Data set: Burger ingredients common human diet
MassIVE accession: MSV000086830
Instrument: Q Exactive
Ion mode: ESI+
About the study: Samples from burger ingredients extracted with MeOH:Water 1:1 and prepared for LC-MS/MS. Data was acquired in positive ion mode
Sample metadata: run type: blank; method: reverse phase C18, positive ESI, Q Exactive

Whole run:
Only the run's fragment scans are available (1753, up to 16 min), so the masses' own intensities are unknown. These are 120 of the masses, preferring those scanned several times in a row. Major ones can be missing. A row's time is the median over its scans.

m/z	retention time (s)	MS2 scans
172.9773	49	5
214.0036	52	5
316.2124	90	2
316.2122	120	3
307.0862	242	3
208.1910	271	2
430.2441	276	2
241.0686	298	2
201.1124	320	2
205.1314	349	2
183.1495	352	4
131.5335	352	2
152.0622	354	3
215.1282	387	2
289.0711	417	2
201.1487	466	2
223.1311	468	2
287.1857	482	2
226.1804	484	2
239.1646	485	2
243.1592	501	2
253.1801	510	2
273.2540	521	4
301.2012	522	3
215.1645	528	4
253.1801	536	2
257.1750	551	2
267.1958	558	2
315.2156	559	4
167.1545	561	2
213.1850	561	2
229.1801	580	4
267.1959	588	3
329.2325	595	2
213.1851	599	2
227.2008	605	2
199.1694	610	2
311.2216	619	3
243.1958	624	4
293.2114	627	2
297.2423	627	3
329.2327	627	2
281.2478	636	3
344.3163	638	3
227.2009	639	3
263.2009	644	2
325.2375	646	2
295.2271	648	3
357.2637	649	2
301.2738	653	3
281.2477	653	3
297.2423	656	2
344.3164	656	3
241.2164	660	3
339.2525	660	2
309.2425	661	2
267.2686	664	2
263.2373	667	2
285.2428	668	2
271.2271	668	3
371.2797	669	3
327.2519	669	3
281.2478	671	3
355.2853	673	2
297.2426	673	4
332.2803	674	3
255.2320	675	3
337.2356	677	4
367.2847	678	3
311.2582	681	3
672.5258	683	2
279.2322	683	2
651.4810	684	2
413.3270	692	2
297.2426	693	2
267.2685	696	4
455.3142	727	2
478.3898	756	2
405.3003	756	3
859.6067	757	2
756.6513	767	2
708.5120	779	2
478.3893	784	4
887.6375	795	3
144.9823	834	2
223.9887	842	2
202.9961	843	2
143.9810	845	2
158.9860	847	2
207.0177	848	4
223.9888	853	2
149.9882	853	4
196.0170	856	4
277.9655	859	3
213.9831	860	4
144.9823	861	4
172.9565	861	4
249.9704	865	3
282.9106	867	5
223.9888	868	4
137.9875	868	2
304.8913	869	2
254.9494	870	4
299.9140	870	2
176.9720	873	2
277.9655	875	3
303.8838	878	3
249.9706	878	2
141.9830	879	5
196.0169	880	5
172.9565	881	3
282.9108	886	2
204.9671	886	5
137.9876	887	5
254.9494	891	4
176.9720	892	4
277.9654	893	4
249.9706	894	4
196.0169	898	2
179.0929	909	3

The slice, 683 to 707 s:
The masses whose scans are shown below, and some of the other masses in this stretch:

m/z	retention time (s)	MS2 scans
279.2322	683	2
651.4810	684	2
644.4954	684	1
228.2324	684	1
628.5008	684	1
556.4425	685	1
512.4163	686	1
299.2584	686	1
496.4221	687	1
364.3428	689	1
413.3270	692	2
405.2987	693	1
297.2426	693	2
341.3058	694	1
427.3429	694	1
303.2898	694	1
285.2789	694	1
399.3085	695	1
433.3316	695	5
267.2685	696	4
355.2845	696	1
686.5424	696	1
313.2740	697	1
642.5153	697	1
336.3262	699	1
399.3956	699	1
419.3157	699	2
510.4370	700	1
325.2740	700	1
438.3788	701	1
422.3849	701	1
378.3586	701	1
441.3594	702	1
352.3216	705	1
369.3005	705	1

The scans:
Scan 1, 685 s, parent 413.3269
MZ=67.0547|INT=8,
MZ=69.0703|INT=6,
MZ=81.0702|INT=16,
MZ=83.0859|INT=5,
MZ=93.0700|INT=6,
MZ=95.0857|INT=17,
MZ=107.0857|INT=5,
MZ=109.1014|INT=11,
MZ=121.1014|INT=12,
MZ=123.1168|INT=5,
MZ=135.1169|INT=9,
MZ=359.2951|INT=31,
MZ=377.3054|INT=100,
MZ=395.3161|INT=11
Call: Likely formula C24H44O5 ([M+H]+, ion C24H45O5+). Estimated probability 0.77.
Fragment ions: m/z 67.0547 C5H7+; m/z 69.0703 C5H9+; m/z 81.0702 C6H9+; m/z 83.0859 C6H11+; m/z 93.0700 C7H9+; m/z 95.0857 C7H11+; m/z 107.0857 C8H11+; m/z 109.1014 C8H13+; m/z 123.1168 C9H15+; m/z 135.1169 C10H15+; m/z 359.2951 C24H39O2+ (3 H2O lost); m/z 377.3054 C24H41O3+ (2 H2O lost); m/z 395.3161 C24H43O4+ (H2O lost)

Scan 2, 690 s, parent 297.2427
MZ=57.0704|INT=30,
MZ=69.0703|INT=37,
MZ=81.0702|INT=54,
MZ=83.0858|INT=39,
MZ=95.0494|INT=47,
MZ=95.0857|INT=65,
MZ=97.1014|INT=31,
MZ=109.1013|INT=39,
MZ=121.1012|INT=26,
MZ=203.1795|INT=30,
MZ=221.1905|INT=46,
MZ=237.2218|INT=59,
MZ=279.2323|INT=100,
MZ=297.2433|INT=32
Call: The ion is C18H33O3+. Estimated probability 1.00.
Fragment ions: m/z 57.0704 C4H9+; m/z 69.0703 C5H9+; m/z 81.0702 C6H9+; m/z 83.0858 C6H11+; m/z 95.0494 C6H7O+; m/z 95.0857 C7H11+; m/z 97.1014 C7H13+; m/z 109.1013 C8H13+; m/z 203.1795 C15H23+; m/z 221.1905 C15H25O+ (C3H8O2 lost); m/z 237.2218 C16H29O+ (C2H4O2 lost); m/z 279.2323 C18H31O2+ (H2O lost); m/z 297.2433 precursor

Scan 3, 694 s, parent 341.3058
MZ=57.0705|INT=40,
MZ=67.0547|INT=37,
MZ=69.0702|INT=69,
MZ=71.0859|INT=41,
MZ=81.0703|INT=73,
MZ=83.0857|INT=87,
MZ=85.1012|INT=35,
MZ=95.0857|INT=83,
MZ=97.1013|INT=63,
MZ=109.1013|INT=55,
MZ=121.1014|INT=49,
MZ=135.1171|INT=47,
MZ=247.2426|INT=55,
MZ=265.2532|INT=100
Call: The ion is C21H41O3+. Estimated probability 0.97.
Fragment ions: m/z 57.0705 C4H9+; m/z 67.0547 C5H7+; m/z 69.0702 C5H9+; m/z 71.0859 C5H11+; m/z 81.0703 C6H9+; m/z 83.0857 C6H11+; m/z 85.1012 C6H13+; m/z 95.0857 C7H11+; m/z 97.1013 C7H13+; m/z 109.1013 C8H13+; m/z 135.1171 C10H15+; m/z 247.2426 C18H31+; m/z 265.2532 C18H33O+ (C3H8O2 lost)

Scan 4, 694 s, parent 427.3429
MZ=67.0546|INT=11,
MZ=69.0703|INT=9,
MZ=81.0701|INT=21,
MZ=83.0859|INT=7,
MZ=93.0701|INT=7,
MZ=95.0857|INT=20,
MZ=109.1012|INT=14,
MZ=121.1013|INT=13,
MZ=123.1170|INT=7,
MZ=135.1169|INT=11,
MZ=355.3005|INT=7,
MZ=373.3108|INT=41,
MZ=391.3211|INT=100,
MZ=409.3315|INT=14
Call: Likely formula C25H46O5 ([M+H]+, ion C25H47O5+). Estimated probability 0.81.
Fragment ions: m/z 67.0546 C5H7+; m/z 69.0703 C5H9+; m/z 81.0701 C6H9+; m/z 83.0859 C6H11+; m/z 93.0701 C7H9+; m/z 95.0857 C7H11+; m/z 109.1012 C8H13+; m/z 123.1170 C9H15+; m/z 135.1169 C10H15+; m/z 355.3005 C25H39O+; m/z 373.3108 C25H41O2+ (3 H2O lost); m/z 391.3211 C25H43O3+ (2 H2O lost); m/z 409.3315 C25H45O4+ (H2O lost)

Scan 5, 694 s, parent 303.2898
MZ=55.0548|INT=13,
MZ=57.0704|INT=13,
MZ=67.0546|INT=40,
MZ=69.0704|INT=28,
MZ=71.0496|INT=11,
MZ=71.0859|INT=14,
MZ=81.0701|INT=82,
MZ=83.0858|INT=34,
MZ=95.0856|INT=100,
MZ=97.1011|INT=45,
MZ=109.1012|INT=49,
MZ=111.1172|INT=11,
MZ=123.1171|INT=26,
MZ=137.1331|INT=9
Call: Likely formula C18H38O3 ([M+H]+, ion C18H39O3+). Estimated probability 0.98. Likely class: Fatty Acyls.
Candidates for C18H38O3 [M+H]+, with the chance of each: 8% octadecane-1,4,18-triol, OCCCCCCCCCCCCCCC(O)CCCO; 3% octadecane-1,9,18-triol, OCCCCCCCCCC(O)CCCCCCCCO; 89% something else
Fragment ions: m/z 55.0548 C4H7+; m/z 57.0704 C4H9+; m/z 67.0546 C5H7+; m/z 69.0704 C5H9+; m/z 71.0496 C4H7O+; m/z 71.0859 C5H11+; m/z 81.0701 C6H9+; m/z 83.0858 C6H11+; m/z 95.0856 C7H11+; m/z 97.1011 C7H13+; m/z 109.1012 C8H13+; m/z 111.1172 C8H15+; m/z 123.1171 C9H15+; m/z 137.1331 C10H17+

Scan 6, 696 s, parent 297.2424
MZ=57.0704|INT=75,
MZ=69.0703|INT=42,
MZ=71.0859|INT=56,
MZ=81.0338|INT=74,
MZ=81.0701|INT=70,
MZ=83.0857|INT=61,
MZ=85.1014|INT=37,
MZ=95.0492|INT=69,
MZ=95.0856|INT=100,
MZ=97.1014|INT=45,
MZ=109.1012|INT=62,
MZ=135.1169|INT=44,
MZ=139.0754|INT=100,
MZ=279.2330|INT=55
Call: The ion is C18H33O3+. Estimated probability 1.00.
Fragment ions: m/z 57.0704 C4H9+; m/z 69.0703 C5H9+; m/z 71.0859 C5H11+; m/z 81.0338 C5H5O+; m/z 81.0701 C6H9+; m/z 83.0857 C6H11+; m/z 85.1014 C6H13+; m/z 95.0492 C6H7O+; m/z 95.0856 C7H11+; m/z 97.1014 C7H13+; m/z 109.1012 C8H13+; m/z 135.1169 C10H15+; m/z 139.0754 C8H11O2+; m/z 279.2330 C18H31O2+ (H2O lost)

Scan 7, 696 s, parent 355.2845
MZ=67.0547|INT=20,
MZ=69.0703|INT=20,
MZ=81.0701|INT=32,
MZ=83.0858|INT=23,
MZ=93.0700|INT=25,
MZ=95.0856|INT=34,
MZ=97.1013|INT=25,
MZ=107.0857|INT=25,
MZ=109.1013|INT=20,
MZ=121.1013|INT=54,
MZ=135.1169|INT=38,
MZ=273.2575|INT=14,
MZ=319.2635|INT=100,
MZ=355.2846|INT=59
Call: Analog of Nephrosteranic acid (CCCCCCCCCCCC1OC(=O)C(C)C1C(=O)O); mass difference +56.0626, +C4H8. Ion C21H39O4+, neutral C21H38O4. Suggests C4H8 more (longer chain). The formula is firmer than the structure.
Fragment ions: m/z 67.0547 C5H7+; m/z 69.0703 C5H9+; m/z 81.0701 C6H9+; m/z 83.0858 C6H11+; m/z 93.0700 C7H9+; m/z 95.0856 C7H11+; m/z 97.1013 C7H13+; m/z 107.0857 C8H11+; m/z 109.1013 C8H13+; m/z 135.1169 C10H15+; m/z 273.2575 C20H33+; m/z 319.2635 C21H35O2+ (2 H2O lost); m/z 355.2846 precursor

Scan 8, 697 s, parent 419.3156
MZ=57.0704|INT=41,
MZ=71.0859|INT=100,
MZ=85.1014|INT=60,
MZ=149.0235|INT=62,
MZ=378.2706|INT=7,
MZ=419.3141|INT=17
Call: Formula C26H42O4 ([M+H]+), rings plus double bonds: 6. No structure assigned.
Fragment ions: m/z 57.0704 C4H9+; m/z 71.0859 C5H11+; m/z 85.1014 C6H13+; m/z 149.0235 C8H5O3+; m/z 419.3141 precursor

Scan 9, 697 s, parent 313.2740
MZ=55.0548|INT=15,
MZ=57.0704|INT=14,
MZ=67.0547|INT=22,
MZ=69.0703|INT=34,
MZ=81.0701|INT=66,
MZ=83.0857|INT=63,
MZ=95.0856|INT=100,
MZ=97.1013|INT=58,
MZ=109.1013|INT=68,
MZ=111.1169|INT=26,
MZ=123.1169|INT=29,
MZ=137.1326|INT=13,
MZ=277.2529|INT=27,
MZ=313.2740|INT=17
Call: Likely formula C19H36O3 ([M+H]+, ion C19H37O3+). Estimated probability 0.81. Likely class: Fatty Acyls.
Fragment ions: m/z 55.0548 C4H7+; m/z 57.0704 C4H9+; m/z 67.0547 C5H7+; m/z 69.0703 C5H9+; m/z 81.0701 C6H9+; m/z 83.0857 C6H11+; m/z 95.0856 C7H11+; m/z 97.1013 C7H13+; m/z 109.1013 C8H13+; m/z 111.1169 C8H15+; m/z 123.1169 C9H15+; m/z 137.1326 C10H17+; m/z 277.2529 C19H33O+ (2 H2O lost); m/z 313.2740 precursor

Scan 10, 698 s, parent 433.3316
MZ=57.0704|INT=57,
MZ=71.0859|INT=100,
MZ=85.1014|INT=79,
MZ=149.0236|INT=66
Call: The ion is C27H45O4+. Estimated probability 1.00. Likely class: Benzene and substituted derivatives.
Fragment ions: m/z 57.0704 C4H9+; m/z 71.0859 C5H11+; m/z 85.1014 C6H13+; m/z 149.0236 C8H5O3+

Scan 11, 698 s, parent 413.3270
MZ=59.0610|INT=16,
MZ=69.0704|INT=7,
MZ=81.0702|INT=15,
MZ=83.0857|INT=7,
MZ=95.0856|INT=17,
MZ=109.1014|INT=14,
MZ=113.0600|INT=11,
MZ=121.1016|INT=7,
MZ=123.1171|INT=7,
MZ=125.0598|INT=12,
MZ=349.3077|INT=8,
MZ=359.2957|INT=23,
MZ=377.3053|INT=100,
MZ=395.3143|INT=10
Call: Likely formula C24H44O5 ([M+H]+, ion C24H45O5+). Estimated probability 0.73.
Fragment ions: m/z 69.0704 C5H9+; m/z 81.0702 C6H9+; m/z 83.0857 C6H11+; m/z 95.0856 C7H11+; m/z 109.1014 C8H13+; m/z 113.0600 C6H9O2+; m/z 123.1171 C9H15+; m/z 125.0598 C7H9O2+; m/z 359.2957 C24H39O2+ (3 H2O lost); m/z 377.3053 C24H41O3+ (2 H2O lost)

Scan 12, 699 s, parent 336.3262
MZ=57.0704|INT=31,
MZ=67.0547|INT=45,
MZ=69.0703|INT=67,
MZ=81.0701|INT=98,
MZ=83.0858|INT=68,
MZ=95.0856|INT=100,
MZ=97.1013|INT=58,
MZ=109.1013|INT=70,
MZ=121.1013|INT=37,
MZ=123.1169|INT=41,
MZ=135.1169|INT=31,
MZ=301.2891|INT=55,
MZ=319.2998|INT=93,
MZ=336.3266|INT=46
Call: The ion is C22H42NO+. Estimated probability 0.99.
Fragment ions: m/z 57.0704 C4H9+; m/z 67.0547 C5H7+; m/z 69.0703 C5H9+; m/z 81.0701 C6H9+; m/z 83.0858 C6H11+; m/z 95.0856 C7H11+; m/z 97.1013 C7H13+; m/z 109.1013 C8H13+; m/z 123.1169 C9H15+; m/z 135.1169 C10H15+; m/z 301.2891 C22H37+ (H2O + NH3 lost); m/z 319.2998 C22H39O+ (NH3 lost); m/z 336.3266 precursor

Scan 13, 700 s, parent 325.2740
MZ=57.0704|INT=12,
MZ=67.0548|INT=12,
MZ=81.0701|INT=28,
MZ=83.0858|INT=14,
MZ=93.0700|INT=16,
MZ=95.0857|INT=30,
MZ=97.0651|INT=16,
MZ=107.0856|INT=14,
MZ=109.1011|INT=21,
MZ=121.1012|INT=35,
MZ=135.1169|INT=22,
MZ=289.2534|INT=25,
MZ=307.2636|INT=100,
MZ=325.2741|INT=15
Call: The ion is C20H37O3+. Estimated probability 1.00.
Fragment ions: m/z 57.0704 C4H9+; m/z 67.0548 C5H7+; m/z 81.0701 C6H9+; m/z 83.0858 C6H11+; m/z 93.0700 C7H9+; m/z 95.0857 C7H11+; m/z 97.0651 C6H9O+; m/z 107.0856 C8H11+; m/z 109.1011 C8H13+; m/z 135.1169 C10H15+; m/z 289.2534 C20H33O+ (2 H2O lost); m/z 307.2636 C20H35O2+ (H2O lost); m/z 325.2741 precursor

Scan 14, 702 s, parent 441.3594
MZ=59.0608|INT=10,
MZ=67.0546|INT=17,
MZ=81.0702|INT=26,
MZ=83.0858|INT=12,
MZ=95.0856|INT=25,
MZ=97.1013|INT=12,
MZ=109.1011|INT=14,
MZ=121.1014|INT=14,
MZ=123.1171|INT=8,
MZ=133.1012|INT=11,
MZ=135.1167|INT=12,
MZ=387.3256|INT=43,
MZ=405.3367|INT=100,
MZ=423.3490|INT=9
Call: Likely formula C26H48O5 ([M+H]+, ion C26H49O5+). Estimated probability 0.93.
Fragment ions: m/z 67.0546 C5H7+; m/z 81.0702 C6H9+; m/z 83.0858 C6H11+; m/z 95.0856 C7H11+; m/z 97.1013 C7H13+; m/z 109.1011 C8H13+; m/z 123.1171 C9H15+; m/z 133.1012 C10H13+; m/z 135.1167 C10H15+; m/z 387.3256 C26H43O2+ (3 H2O lost); m/z 405.3367 C26H45O3+ (2 H2O lost)

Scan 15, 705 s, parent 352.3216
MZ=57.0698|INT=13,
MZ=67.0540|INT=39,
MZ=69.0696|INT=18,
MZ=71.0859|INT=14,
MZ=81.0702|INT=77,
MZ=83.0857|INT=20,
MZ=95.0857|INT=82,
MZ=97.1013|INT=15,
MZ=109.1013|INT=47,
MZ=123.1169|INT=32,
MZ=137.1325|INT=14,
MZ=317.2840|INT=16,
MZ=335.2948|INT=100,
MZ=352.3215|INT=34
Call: The ion is C22H42NO2+. Estimated probability 1.00.
Fragment ions: m/z 57.0698 C4H9+; m/z 67.0540 C5H7+; m/z 69.0696 C5H9+; m/z 71.0859 C5H11+; m/z 81.0702 C6H9+; m/z 83.0857 C6H11+; m/z 95.0857 C7H11+; m/z 97.1013 C7H13+; m/z 109.1013 C8H13+; m/z 123.1169 C9H15+; m/z 137.1325 C10H17+; m/z 317.2840 C22H37O+ (H2O + NH3 lost); m/z 335.2948 C22H39O2+ (NH3 lost); m/z 352.3215 precursor

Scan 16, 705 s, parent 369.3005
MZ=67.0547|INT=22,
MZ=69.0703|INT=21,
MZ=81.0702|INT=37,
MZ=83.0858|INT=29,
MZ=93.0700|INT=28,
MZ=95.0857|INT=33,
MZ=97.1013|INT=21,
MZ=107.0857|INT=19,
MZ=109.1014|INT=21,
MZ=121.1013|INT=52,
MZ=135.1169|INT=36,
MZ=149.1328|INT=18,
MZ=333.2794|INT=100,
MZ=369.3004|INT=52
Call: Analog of FA 18:2; mass difference +88.0524, +C4H8O2. Likely C22H40O4, observed as [M+H]+. The formula is firmer than the structure.
Fragment ions: m/z 67.0547 C5H7+; m/z 69.0703 C5H9+; m/z 81.0702 C6H9+; m/z 83.0858 C6H11+; m/z 93.0700 C7H9+; m/z 95.0857 C7H11+; m/z 97.1013 C7H13+; m/z 107.0857 C8H11+; m/z 109.1014 C8H13+; m/z 135.1169 C10H15+; m/z 149.1328 C11H17+; m/z 333.2794 C22H37O2+ (2 H2O lost); m/z 369.3004 precursor

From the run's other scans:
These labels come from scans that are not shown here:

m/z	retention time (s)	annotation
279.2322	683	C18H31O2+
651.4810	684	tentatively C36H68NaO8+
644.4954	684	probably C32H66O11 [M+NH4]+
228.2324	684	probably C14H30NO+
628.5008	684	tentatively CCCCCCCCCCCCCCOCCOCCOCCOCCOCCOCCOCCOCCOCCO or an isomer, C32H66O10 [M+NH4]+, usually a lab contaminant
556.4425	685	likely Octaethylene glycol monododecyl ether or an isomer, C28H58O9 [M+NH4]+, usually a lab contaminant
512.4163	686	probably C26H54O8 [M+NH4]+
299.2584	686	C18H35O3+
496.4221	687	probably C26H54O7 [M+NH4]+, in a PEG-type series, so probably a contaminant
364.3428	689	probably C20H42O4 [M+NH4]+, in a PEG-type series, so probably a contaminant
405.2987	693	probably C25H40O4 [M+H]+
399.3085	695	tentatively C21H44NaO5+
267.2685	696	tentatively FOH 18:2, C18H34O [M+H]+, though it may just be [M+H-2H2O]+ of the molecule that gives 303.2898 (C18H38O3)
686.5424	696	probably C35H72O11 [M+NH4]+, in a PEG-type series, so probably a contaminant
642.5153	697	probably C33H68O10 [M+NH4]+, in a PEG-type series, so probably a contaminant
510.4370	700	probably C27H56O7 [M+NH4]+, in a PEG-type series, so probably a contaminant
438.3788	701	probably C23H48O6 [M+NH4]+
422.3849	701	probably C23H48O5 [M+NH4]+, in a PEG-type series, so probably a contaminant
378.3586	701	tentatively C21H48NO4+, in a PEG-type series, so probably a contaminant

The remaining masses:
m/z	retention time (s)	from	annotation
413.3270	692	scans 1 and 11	probably C24H44O5 [M+H]+
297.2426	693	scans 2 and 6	C18H33O3+, in a PEG-type series, so probably a contaminant
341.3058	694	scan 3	C21H41O3+
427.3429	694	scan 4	probably C25H46O5 [M+H]+
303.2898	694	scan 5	probably C18H38O3 [M+H]+
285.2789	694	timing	probably [M+H-H2O]+ of the molecule that gives 303.2898 (C18H38O3)
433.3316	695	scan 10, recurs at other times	C27H45O4+ (perhaps background, or a peak's tail)
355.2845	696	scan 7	C21H39O4+
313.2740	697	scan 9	probably C19H36O3 [M+H]+
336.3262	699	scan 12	C22H42NO+
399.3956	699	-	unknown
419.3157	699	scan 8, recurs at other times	probably C26H42O4 [M+H]+ (perhaps background, or a peak's tail)
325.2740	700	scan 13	C20H37O3+
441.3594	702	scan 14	probably C26H48O5 [M+H]+
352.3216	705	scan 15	C22H42NO2+
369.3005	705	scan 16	probably C22H40O4 [M+H]+

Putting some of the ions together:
- At 694 s, 2 masses probably come from one molecule, C18H38O3: 303.2898 [M+H]+ and 285.2789 [M+H-H2O]+.